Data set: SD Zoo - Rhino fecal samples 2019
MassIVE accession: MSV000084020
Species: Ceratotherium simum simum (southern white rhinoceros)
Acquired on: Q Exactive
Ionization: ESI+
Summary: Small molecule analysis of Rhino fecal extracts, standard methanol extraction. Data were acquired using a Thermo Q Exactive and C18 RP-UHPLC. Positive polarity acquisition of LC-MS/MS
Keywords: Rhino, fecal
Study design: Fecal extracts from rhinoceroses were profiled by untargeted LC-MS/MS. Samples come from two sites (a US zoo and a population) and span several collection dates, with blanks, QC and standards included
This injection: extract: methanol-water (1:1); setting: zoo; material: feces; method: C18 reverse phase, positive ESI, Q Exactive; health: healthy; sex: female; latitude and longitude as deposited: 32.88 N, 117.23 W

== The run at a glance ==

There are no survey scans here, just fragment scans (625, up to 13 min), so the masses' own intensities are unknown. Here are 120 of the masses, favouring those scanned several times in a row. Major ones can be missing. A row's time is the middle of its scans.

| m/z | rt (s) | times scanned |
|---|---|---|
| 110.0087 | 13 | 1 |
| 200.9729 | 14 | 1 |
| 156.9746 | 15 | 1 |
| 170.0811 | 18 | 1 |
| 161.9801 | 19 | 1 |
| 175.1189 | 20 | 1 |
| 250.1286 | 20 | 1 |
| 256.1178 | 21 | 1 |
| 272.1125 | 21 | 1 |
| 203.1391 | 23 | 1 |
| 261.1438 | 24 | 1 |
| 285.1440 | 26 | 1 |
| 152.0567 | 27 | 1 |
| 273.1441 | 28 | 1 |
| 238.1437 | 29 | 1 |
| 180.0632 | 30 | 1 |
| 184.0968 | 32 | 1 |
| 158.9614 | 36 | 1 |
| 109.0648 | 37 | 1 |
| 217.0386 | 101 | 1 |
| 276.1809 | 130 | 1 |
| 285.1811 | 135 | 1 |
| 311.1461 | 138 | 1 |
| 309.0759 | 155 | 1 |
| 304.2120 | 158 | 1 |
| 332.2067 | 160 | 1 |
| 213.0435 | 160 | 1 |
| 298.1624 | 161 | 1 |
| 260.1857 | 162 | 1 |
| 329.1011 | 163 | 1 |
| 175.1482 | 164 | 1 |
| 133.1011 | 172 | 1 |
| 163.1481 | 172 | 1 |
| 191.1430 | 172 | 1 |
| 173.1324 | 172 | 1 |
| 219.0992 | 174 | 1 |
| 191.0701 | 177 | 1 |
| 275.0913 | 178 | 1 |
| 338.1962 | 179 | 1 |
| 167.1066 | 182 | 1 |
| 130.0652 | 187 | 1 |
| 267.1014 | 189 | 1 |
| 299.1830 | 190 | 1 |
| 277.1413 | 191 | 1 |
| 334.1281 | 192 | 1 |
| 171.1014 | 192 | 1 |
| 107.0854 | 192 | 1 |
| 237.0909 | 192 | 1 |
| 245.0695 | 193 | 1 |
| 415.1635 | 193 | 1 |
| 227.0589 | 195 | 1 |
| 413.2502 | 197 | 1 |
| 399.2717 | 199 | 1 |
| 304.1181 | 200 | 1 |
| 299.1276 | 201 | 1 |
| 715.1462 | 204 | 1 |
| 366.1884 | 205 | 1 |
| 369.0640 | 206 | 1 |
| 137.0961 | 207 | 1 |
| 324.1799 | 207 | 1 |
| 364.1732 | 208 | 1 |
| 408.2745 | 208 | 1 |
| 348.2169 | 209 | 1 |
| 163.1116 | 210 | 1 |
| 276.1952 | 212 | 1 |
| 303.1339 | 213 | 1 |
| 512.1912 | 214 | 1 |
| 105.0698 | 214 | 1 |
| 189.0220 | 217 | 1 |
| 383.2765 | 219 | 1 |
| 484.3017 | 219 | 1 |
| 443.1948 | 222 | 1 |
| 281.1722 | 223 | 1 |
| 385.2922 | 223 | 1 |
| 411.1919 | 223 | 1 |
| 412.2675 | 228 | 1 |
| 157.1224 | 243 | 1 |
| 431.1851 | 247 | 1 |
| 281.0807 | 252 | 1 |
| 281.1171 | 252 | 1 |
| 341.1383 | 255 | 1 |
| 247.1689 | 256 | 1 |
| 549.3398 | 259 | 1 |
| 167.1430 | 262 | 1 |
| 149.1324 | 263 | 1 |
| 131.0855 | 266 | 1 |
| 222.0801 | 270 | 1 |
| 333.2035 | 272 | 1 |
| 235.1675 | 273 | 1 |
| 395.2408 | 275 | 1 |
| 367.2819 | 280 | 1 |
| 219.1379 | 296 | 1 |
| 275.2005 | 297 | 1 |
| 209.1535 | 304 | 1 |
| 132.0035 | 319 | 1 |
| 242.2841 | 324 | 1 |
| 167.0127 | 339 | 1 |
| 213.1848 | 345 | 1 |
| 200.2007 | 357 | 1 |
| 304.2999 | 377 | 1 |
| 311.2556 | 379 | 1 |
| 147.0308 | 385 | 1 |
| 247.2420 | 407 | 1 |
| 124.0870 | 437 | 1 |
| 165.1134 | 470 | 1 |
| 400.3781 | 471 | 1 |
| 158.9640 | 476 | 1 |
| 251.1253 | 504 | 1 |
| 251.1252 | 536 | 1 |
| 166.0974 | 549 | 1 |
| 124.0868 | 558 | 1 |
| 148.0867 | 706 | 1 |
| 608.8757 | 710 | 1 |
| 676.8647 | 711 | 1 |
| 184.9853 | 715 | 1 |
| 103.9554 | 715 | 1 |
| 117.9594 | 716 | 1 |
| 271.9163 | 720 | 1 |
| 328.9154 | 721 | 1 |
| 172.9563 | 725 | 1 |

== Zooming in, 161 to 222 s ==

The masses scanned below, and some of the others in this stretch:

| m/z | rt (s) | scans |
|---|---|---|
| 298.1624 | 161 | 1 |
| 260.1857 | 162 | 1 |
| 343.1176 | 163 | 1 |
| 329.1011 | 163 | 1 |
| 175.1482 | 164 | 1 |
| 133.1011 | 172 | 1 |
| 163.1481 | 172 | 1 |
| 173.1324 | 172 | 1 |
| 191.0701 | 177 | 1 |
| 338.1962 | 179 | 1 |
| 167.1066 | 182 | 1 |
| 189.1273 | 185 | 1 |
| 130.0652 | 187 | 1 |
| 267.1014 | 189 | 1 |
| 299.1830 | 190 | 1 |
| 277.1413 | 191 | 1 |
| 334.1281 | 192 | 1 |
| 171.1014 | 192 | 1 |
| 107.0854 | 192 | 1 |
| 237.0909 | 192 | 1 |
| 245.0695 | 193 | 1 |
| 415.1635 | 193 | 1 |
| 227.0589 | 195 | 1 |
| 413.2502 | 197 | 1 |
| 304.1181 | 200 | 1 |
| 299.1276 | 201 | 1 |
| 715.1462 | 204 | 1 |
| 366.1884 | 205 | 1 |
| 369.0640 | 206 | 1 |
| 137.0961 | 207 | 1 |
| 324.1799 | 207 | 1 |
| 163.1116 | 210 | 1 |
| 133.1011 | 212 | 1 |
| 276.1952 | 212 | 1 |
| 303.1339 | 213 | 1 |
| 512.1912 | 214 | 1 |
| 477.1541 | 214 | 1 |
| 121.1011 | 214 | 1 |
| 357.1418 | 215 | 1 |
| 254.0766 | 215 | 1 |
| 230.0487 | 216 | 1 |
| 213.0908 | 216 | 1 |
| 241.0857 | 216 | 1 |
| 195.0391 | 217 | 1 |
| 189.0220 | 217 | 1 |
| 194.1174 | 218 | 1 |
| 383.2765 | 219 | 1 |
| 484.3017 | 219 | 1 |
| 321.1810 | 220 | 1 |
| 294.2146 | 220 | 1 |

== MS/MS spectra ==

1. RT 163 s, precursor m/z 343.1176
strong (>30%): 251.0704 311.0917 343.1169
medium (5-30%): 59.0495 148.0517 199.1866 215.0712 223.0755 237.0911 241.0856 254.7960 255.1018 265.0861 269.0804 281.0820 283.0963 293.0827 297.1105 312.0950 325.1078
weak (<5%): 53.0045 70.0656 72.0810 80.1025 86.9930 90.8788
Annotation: Likely formula C19H18O6 ([M+H]+, ion C19H19O6+).
Peak formulas, by exact mass: 59.0495 C3H7O+; 215.0712 C13H11O3+; 223.0755 C15H11O2+; 237.0911 C16H13O2+; 241.0856 C15H13O3+; 251.0704 C16H11O3+ (C3H8O3 lost); 255.1018 C16H15O3+ (C3H4O3 lost); 265.0861 C17H13O3+ (C2H6O3 lost); 269.0804 C16H13O4+ (C3H6O2 lost); 283.0963 C17H15O4+ (C2H4O2 lost); 311.0917 C18H15O5+ (CH4O lost); 325.1078 C19H17O5+ (H2O lost); 343.1169 C19H19O6+ (precursor)

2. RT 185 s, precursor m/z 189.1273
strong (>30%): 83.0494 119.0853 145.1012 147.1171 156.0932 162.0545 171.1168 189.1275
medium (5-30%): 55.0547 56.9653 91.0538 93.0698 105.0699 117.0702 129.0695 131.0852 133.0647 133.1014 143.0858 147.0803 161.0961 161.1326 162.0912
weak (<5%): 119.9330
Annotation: Ion formula C13H17O+; adduct and structure open.
Peak formulas, by exact mass: 55.0547 C4H7+; 83.0494 C5H7O+; 91.0538 C7H7+ (C6H10O lost); 93.0698 C7H9+ (C6H8O lost); 105.0699 C8H9+ (C5H8O lost); 117.0702 C9H9+ (C4H8O lost); 119.0853 C9H11+ (C4H6O lost); 129.0695 C10H9+ (C3H8O lost); 131.0852 C10H11+ (C3H6O lost); 133.0647 C9H9O+ (C4H8 lost); 133.1014 C10H13+ (C3H4O lost); 143.0858 C11H11+ (C2H6O lost); 145.1012 C11H13+ (C2H4O lost); 147.0803 C10H11O+ (C3H6 lost); 147.1171 C11H15+ (C2H2O lost); 156.0932 C12H12+•; 161.0961 C11H13O+ (C2H4 lost); 161.1326 C12H17+ (CO lost); 171.1168 C13H15+ (H2O lost); 189.1275 C13H17O+ (precursor)

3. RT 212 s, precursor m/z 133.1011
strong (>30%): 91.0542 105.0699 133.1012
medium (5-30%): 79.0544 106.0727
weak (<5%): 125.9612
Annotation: Ion formula C10H13+; adduct and structure open.
Peak formulas, by exact mass: 79.0544 C6H7+ (C4H6 lost); 91.0542 C7H7+ (C3H6 lost); 105.0699 C8H9+ (C2H4 lost); 133.1012 C10H13+ (precursor)

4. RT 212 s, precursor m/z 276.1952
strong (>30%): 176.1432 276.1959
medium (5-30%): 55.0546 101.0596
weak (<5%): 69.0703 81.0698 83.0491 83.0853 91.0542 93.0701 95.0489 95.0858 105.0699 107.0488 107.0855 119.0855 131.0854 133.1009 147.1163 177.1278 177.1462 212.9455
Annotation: Ion formula C17H26NO2+; adduct and structure open.
Peak formulas, by exact mass: 55.0546 C4H7+; 69.0703 C5H9+; 81.0698 C6H9+; 83.0491 C5H7O+; 83.0853 C6H11+; 91.0542 C7H7+; 93.0701 C7H9+; 95.0489 C6H7O+; 95.0858 C7H11+; 101.0596 C5H9O2+; 105.0699 C8H9+; 107.0488 C7H7O+; 107.0855 C8H11+; 119.0855 C9H11+; 131.0854 C10H11+; 133.1009 C10H13+; 147.1163 C11H15+; 176.1432 C12H18N+; 276.1959 C17H26NO2+ (precursor)

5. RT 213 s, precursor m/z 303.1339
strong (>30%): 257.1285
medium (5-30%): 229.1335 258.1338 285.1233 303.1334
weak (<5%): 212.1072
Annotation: Likely formula C16H18N2O4 ([M+H]+, ion C16H19N2O4+).
Peak formulas, by exact mass: 229.1335 C14H17N2O+ (C2H2O3 lost); 257.1285 C15H17N2O2+ (CH2O2 lost); 285.1233 C16H17N2O3+ (H2O lost); 303.1334 C16H19N2O4+ (precursor)
Possible structures for C16H18N2O4 [M+H]+ (probability): C=CC1=C(C)C(=CC2=C(C)C(CCC(=O)O)C(=O)N2)NC1=O 0.10; CCC1=C(C)C(=O)NC1=CC1=NC(=O)C(CCC(=O)O)=C1C (in silico) 0.07; something else 0.83

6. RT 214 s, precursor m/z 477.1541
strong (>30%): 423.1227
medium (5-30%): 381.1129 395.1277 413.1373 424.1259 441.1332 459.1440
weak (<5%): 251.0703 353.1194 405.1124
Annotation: Likely formula C27H24O8 ([M+H]+, ion C27H25O8+).
Peak formulas, by exact mass: 381.1129 C25H17O4+; 395.1277 C26H19O4+; 413.1373 C26H21O5+ (CH2O2 + H2O lost); 423.1227 C27H19O5+ (3 H2O lost); 441.1332 C27H21O6+ (2 H2O lost); 459.1440 C27H23O7+ (H2O lost)

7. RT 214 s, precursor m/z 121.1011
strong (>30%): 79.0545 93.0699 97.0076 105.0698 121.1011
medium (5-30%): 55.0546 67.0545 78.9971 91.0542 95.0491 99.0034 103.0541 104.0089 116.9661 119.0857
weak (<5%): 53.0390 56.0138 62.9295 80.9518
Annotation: Ion formula C9H13+; adduct and structure open.
Peak formulas, by exact mass: 53.0390 C4H5+ (C5H8 lost); 55.0546 C4H7+ (C5H6 lost); 67.0545 C5H7+ (C4H6 lost); 79.0545 C6H7+ (C3H6 lost); 91.0542 C7H7+ (C2H6 lost); 93.0699 C7H9+ (C2H4 lost); 105.0698 C8H9+ (CH4 lost); 121.1011 C9H13+ (precursor)

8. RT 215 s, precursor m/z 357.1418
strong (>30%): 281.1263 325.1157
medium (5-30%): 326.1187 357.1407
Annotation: Likely formula C17H22N2O5 ([M+Na]+, ion C17H22N2NaO5+). Class: Carboxylic acids and derivatives.
Peak formulas, by exact mass: 281.1263 C15H18N2NaO2+ (C2H4O3 lost); 325.1157 C16H18N2NaO4+ (CH4O lost); 357.1407 C17H22N2NaO5+ (precursor)

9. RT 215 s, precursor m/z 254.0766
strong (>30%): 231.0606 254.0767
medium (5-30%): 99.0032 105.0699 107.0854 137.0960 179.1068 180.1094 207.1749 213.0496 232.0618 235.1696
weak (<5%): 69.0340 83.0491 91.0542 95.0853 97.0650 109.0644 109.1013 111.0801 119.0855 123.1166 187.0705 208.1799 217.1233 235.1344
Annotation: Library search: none. Formula: undetermined.

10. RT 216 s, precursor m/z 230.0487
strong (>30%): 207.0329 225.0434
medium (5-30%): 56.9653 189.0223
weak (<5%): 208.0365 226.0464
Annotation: Reads as siloxane background ion.

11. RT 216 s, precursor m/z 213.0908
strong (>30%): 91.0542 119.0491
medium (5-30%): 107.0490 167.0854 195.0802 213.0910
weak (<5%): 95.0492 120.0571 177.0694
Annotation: Ion formula C14H13O2+; adduct and structure open. Class: Stilbenes.
Peak formulas, by exact mass: 91.0542 C7H7+; 107.0490 C7H7O+; 119.0491 C8H7O+ (C6H6O lost); 167.0854 C13H11+ (CH2O2 lost); 195.0802 C14H11O+ (H2O lost); 213.0910 C14H13O2+ (precursor)

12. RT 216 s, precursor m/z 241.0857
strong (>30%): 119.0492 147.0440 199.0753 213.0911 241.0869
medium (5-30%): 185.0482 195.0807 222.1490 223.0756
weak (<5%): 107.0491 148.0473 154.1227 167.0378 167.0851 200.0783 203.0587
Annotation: Likely formula C15H12O3 ([M+H]+, ion C15H13O3+).
Peak formulas, by exact mass: 107.0491 C7H7O+; 119.0492 C8H7O+; 147.0440 C9H7O2+ (C6H6O lost); 167.0851 C13H11+ (C2H2O3 lost); 195.0807 C14H11O+ (CH2O2 lost); 199.0753 C13H11O2+ (C2H2O lost); 213.0911 C14H13O2+ (CO lost); 223.0756 C15H11O2+ (H2O lost); 241.0869 C15H13O3+ (precursor)
Possible structures for C15H12O3 [M+H]+ (probability): 2,3-bis(4-hydroxyphenyl)prop-2-enal, O=CC(=Cc1ccc(O)cc1)c1ccc(O)cc1 0.06; 3,3-bis(4-hydroxyphenyl)prop-2-enal, O=CC=C(c1ccc(O)cc1)c1ccc(O)cc1 0.03; 3-(4-hydroxyphenyl)-1H-isochromen-7-ol, Oc1ccc(C2=Cc3ccc(O)cc3CO2)cc1 0.03; something else 0.88

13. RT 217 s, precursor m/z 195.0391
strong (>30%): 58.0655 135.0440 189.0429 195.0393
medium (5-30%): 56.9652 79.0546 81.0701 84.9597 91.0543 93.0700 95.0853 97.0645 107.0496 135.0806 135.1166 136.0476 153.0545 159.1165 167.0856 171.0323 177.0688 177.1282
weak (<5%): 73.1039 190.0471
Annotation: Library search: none. Formula: undetermined.

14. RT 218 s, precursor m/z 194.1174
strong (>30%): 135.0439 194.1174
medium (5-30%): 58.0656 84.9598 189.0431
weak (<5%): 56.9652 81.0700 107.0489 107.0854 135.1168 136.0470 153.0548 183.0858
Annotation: Ion formula C11H16NO2+; adduct and structure open.
Peak formulas, by exact mass: 58.0656 C3H8N+; 107.0489 C7H7O+ (C4H9NO lost); 135.0439 C8H7O2+ (C3H9N lost); 194.1174 C11H16NO2+ (precursor)

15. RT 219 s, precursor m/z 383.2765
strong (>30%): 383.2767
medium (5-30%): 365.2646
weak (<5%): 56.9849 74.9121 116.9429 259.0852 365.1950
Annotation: Likely formula C20H40O5 ([M+Na]+, ion C20H40NaO5+).

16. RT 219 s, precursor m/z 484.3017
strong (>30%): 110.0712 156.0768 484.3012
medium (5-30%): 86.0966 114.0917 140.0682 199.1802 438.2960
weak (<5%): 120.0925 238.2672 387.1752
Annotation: Likely formula C24H41N3O7 ([M+H]+, ion C24H42N3O7+). Class: Carboxylic acids and derivatives.
Peak formulas, by exact mass: 86.0966 C5H12N+; 110.0712 C5H8N3+; 114.0917 C6H12NO+; 120.0925 C9H12+•; 156.0768 C6H10N3O2+; 199.1802 C11H23N2O+; 438.2960 C23H40N3O5+ (CH2O2 lost); 484.3012 C24H42N3O7+ (precursor)
Possible structures for C24H41N3O7 [M+H]+ (probability): CC(CCCCCCCCCC(=O)NC(Cc1cnc[nH]1)C(=O)O)OC1OC(C)C(O)CC1O (in silico) 0.11; something else 0.89

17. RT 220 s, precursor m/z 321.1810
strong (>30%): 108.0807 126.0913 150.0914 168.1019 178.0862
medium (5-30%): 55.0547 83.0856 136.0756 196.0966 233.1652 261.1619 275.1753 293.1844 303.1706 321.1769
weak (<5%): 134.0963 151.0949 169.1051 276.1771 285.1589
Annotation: Likely formula C17H24N2O4 ([M+H]+, ion C17H25N2O4+).
Peak formulas, by exact mass: 55.0547 C4H7+; 83.0856 C6H11+; 108.0807 C7H10N+; 126.0913 C7H12NO+; 136.0756 C8H10NO+; 150.0914 C9H12NO+; 168.1019 C9H14NO2+; 178.0862 C10H12NO2+; 196.0966 C10H14NO3+; 233.1652 C14H21N2O+ (C3H4O3 lost); 275.1753 C16H23N2O2+ (CH2O2 lost); 303.1706 C17H23N2O3+ (H2O lost)

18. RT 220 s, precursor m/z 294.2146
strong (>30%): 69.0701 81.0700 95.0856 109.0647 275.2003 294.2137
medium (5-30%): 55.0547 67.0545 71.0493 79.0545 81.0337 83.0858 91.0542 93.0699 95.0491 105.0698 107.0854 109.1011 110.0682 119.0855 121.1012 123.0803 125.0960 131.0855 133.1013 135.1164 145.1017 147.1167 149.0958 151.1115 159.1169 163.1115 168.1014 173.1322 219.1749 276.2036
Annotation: Ion formula C18H29O3+; adduct and structure open. The selected precursor is its M+1 isotope peak.

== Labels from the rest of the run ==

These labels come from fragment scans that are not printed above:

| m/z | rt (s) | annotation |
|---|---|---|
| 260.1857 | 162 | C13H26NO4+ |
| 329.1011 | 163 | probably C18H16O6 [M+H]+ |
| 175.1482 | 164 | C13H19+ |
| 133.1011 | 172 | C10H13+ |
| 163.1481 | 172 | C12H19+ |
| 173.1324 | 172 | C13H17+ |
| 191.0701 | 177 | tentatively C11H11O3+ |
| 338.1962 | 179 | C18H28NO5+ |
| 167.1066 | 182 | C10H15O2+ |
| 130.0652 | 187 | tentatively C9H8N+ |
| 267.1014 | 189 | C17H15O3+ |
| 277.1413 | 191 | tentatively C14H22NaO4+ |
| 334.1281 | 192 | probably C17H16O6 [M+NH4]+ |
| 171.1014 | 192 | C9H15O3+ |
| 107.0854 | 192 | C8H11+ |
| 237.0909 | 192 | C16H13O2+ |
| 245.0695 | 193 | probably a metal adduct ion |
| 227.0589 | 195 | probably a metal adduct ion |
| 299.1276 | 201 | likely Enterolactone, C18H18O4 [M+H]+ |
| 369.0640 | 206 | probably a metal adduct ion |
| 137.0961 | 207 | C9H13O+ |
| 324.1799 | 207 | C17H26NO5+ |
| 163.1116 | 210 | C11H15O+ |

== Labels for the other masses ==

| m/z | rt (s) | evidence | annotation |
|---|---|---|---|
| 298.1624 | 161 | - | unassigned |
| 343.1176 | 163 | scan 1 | probably C19H18O6 [M+H]+ |
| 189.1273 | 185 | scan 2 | C13H17O+ |
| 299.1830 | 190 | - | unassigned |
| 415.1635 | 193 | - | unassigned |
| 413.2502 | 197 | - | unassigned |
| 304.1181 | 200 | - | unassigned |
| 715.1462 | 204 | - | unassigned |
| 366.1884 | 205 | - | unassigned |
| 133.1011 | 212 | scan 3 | C10H13+ |
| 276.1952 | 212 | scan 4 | C17H26NO2+ |
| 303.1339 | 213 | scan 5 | probably C16H18N2O4 [M+H]+ |
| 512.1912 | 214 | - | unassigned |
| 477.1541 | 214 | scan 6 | probably C27H24O8 [M+H]+ |
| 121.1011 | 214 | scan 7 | C9H13+ |
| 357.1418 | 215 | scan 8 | probably C17H22N2O5 [M+Na]+ |
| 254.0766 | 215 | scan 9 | unassigned |
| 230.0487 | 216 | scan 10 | probably a siloxane background ion |
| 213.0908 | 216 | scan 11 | C14H13O2+ |
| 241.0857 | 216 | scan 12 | probably C15H12O3 [M+H]+ |
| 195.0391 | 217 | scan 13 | unassigned |
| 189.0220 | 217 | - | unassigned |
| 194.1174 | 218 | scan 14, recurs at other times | C11H16NO2+ (perhaps background, or a peak's tail) |
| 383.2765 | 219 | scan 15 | probably C20H40O5 [M+Na]+ |
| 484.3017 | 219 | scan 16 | probably C24H41N3O7 [M+H]+ |
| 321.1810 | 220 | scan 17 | probably C17H24N2O4 [M+H]+ |
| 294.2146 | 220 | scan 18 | perhaps an isotope peak of C18H29O3+ |